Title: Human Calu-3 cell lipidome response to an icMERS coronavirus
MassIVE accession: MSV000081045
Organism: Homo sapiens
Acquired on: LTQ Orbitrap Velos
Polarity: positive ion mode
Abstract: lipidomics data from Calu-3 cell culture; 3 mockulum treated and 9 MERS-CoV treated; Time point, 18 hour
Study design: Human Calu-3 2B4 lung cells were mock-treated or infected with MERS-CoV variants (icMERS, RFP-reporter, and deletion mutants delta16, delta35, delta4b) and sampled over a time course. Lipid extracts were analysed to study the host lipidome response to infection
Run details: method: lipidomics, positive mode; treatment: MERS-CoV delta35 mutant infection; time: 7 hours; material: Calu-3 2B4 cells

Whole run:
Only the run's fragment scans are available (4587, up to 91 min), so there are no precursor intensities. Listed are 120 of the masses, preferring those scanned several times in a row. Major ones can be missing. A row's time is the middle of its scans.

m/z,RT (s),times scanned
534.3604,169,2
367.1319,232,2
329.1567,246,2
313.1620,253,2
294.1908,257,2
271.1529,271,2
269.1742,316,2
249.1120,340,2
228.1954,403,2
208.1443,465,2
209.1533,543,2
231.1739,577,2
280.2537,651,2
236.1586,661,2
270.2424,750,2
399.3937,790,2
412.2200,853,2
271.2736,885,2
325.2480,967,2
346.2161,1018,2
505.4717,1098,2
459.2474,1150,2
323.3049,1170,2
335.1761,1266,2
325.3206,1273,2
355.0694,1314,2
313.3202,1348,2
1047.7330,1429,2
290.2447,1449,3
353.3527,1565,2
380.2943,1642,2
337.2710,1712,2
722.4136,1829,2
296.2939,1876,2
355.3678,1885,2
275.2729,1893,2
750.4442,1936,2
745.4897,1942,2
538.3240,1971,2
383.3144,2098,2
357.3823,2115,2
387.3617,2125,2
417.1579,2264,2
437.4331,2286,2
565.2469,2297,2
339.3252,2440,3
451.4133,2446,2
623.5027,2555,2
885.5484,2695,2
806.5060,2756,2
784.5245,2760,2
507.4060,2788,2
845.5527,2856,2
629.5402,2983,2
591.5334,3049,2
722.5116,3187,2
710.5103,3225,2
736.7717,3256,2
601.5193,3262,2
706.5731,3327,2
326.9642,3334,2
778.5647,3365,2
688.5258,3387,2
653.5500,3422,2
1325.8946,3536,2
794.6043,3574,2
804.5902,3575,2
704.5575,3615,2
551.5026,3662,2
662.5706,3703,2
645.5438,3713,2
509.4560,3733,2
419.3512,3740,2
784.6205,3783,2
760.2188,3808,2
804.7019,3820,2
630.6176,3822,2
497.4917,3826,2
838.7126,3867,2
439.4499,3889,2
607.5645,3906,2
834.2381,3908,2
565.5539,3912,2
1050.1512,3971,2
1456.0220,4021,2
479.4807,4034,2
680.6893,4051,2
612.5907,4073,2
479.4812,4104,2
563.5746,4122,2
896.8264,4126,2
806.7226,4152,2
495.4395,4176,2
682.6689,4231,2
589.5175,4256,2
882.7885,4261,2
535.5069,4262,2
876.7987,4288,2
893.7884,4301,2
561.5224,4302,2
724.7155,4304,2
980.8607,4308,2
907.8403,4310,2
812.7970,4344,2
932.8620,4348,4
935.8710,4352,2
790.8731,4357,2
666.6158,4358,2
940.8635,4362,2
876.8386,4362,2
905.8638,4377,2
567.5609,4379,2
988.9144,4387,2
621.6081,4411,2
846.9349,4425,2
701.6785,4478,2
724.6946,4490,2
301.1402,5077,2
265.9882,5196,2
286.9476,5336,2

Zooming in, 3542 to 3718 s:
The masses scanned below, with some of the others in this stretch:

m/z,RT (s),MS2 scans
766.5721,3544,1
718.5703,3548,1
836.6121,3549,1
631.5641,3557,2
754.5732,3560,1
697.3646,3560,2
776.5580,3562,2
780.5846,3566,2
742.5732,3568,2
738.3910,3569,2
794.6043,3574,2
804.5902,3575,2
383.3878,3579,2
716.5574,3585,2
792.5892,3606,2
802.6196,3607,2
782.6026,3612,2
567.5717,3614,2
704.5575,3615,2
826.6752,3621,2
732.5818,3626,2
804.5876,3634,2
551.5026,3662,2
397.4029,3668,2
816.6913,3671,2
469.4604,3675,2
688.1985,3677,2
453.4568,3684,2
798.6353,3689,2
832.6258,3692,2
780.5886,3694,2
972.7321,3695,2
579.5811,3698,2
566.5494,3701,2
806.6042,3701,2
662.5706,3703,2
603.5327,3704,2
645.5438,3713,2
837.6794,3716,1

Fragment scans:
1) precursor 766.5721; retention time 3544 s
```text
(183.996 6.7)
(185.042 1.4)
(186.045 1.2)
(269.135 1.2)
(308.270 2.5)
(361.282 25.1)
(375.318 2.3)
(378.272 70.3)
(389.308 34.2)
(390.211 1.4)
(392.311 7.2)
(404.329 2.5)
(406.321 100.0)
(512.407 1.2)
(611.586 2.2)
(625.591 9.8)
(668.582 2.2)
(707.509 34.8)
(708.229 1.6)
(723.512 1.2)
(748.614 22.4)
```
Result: Ion formula probably C44H81NO7P+.

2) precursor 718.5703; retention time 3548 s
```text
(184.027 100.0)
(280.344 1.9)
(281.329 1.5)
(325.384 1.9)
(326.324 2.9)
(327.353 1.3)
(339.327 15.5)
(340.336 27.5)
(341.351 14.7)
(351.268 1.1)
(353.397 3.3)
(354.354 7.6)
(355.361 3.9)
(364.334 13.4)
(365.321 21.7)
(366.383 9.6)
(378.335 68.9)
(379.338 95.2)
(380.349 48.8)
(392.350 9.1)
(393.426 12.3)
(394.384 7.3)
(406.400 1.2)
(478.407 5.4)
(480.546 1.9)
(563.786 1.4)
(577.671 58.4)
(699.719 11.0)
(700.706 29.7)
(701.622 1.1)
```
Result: Ion formula probably C40H81NO7P+. This scan alone may not settle the call.

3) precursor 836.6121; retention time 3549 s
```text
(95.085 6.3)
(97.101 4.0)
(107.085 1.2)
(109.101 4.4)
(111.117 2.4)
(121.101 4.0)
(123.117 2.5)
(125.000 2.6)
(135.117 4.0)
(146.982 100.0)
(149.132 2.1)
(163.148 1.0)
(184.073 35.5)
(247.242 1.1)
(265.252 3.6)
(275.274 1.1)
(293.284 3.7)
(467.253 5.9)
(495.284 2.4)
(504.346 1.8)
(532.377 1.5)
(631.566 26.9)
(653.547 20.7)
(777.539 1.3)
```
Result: Likely formula C46H88NO8P ([M+Na]+, ion C46H88NNaO8P+). Estimated probability 0.82. Class: Glycerophospholipids. This scan alone may not settle the call.
Peak assignments:
95.085: C7H11+
109.101: C8H13+
121.101: C9H13+
135.117: C10H15+
146.982: C2H5NaO4P+
467.253: C23H41NaO6P+

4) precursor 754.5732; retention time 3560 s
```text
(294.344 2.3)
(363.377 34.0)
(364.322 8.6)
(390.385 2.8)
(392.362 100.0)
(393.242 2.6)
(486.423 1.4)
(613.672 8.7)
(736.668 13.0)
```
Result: The ion is C43H81NO7P+. This scan alone may not settle the call.

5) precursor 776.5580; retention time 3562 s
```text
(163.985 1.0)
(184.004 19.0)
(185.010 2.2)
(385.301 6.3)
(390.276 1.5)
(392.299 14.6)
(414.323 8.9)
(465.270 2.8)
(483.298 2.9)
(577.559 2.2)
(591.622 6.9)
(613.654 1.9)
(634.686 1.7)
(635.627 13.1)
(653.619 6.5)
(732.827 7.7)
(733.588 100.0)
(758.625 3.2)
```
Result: Ion formula probably C45H79NO7P+.

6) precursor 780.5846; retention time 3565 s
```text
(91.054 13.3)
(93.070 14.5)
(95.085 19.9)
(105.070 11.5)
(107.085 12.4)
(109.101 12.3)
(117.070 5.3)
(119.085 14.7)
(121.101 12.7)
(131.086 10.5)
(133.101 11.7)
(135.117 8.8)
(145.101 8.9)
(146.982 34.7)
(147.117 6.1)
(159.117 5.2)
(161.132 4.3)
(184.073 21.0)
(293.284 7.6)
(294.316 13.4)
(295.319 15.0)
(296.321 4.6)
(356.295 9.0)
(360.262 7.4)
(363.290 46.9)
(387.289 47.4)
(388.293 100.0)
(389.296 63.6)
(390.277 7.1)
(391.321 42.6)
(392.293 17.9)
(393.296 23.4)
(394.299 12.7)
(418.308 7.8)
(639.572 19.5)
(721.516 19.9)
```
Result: Small ions: 159.117 C12H15+, 147.117 C11H15+, 145.101 C11H13+, 135.117 C10H15+, 133.101 C10H13+, 131.086 C10H11+, 121.101 C9H13+, 119.085 C9H11+, 117.070 C9H9+, 109.101 C8H13+, 107.085 C8H11+, 105.070 C8H9+, 95.085 C7H11+, 93.070 C7H9+, 91.054 C7H7+.

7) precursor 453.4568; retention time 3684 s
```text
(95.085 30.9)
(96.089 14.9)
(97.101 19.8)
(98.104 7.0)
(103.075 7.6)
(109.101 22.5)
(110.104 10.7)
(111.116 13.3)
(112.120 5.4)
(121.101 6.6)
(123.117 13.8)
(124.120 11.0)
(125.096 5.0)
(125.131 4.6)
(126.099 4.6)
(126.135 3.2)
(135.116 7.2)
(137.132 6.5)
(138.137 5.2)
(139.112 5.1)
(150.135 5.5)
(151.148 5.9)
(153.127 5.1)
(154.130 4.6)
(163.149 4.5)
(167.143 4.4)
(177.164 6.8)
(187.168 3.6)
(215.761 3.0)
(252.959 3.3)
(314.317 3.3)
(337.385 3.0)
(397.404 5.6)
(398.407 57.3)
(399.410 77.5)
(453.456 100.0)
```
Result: Small ions: 167.143 C11H19O+, 163.149 C12H19+, 153.127 C10H17O+, 151.148 C11H19+, 139.112 C9H15O+, 137.132 C10H17+, 135.116 C10H15+, 125.096 C8H13O+, 123.117 C9H15+, 121.101 C9H13+, 111.116 C8H15+, 109.101 C8H13+, 103.075 C5H11O2+, 97.101 C7H13+, 95.085 C7H11+.

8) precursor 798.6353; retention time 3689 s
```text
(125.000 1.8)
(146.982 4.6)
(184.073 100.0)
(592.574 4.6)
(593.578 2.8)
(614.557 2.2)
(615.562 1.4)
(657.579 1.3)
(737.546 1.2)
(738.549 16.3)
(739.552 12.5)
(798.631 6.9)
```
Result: A weak lead: PC O-38:3, C46H88NO7P, [M+H]+. This scan alone may not settle the call. Estimated probability 0.65.
Peak assignments:
184.073: C5H15NO4P+
798.631: precursor

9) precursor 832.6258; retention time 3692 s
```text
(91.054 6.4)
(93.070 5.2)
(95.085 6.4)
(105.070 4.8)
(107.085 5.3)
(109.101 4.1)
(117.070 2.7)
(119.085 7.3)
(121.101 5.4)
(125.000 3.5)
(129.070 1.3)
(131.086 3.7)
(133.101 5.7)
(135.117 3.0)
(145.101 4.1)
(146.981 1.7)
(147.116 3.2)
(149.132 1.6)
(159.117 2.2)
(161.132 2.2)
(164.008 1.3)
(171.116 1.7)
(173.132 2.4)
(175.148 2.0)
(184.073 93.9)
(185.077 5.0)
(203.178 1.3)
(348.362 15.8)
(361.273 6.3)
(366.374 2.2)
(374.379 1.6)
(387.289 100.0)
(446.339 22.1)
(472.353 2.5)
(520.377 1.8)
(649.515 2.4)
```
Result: Small ions: 133.101 C10H13+, 121.101 C9H13+, 119.085 C9H11+, 107.085 C8H11+, 95.085 C7H11+, 93.070 C7H9+, 91.054 C7H7+.

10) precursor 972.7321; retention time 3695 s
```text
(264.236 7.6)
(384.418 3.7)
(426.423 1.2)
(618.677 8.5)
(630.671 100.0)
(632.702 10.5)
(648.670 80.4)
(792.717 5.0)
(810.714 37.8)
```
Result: The ion is C54H102NO13+. This scan alone may not settle the call.

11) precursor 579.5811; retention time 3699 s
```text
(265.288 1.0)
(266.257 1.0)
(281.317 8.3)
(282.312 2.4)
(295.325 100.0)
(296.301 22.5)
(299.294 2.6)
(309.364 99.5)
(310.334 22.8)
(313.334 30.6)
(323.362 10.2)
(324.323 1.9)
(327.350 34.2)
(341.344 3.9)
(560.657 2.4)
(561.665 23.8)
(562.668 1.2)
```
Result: The ion is C37H75N2O2+. This scan alone may not settle the call.

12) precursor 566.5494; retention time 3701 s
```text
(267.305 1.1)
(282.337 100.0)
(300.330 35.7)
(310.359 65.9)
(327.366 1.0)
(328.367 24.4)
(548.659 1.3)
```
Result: The ion is C36H72NO3+. This scan alone may not settle the call. Much of the strong signal is not assigned to this ion.

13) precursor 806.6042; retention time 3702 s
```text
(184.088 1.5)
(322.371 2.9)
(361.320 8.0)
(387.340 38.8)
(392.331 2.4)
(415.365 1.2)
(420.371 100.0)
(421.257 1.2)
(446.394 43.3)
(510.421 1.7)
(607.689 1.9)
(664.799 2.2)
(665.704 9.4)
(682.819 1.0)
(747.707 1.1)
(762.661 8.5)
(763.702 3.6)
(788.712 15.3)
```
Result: Ion formula probably C47H85NO7P+. This scan alone may not settle the call. Estimated probability 0.69.

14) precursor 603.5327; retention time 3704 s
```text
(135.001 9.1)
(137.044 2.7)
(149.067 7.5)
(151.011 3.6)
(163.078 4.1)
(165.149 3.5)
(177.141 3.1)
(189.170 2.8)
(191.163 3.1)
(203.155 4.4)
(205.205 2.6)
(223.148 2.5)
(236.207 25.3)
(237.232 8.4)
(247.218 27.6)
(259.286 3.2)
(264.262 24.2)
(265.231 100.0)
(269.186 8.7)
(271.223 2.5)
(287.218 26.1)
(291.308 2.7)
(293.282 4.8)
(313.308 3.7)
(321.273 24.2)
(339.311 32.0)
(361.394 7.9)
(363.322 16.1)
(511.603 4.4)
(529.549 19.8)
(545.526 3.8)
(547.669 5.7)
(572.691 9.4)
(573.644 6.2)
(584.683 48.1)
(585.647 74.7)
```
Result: Ion formula probably C39H71O4+. This scan alone may not settle the call. Much of the strong signal is not assigned to this ion.

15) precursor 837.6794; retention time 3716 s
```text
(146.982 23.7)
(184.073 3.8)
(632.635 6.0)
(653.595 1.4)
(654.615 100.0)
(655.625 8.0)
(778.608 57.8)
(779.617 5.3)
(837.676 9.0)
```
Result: Probably SM 42:1;O2, C47H95N2O6P, as [M+Na]+. Estimated probability 0.82.
Peak assignments:
146.982: C2H5NaO4P+
632.635: C42H82NO2+
654.615: C42H81NNaO2+
778.608: C44H86NNaO6P+
837.676: precursor

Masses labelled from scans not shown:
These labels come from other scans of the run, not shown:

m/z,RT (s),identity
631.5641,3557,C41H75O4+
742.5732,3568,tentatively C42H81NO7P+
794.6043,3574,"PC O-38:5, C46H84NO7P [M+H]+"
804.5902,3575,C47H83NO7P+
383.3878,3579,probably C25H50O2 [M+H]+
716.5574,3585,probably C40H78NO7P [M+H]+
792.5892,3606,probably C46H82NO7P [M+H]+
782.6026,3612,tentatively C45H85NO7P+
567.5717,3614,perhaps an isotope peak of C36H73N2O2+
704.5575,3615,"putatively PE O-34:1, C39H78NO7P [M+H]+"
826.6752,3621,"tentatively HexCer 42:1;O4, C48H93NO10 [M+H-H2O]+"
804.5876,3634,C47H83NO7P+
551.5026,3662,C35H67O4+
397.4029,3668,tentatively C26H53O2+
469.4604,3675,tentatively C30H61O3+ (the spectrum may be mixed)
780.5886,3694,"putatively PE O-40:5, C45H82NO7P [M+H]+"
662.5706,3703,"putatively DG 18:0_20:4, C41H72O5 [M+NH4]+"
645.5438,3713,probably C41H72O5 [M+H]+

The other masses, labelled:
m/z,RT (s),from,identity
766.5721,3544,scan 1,tentatively C44H81NO7P+
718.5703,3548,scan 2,tentatively C40H81NO7P+
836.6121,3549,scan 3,probably C46H88NO8P [M+Na]+
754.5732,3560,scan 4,probably C43H81NO7P+
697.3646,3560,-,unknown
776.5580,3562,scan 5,tentatively C45H79NO7P+
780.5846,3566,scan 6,unknown
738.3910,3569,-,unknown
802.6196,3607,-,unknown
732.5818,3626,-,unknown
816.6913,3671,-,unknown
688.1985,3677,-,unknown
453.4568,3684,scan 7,unknown
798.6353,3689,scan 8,"tentatively PC O-38:3, C46H88NO7P [M+H]+"
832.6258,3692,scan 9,unknown
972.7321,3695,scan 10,probably C54H102NO13+
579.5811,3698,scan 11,probably C37H75N2O2+
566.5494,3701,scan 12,probably C36H72NO3+ (the spectrum may be mixed)
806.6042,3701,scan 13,tentatively C47H85NO7P+
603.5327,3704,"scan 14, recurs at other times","tentatively C39H71O4+ (the spectrum may be mixed) (perhaps background, or a peak's tail)"
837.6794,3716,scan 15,"likely SM 42:1;O2, C47H95N2O6P [M+Na]+"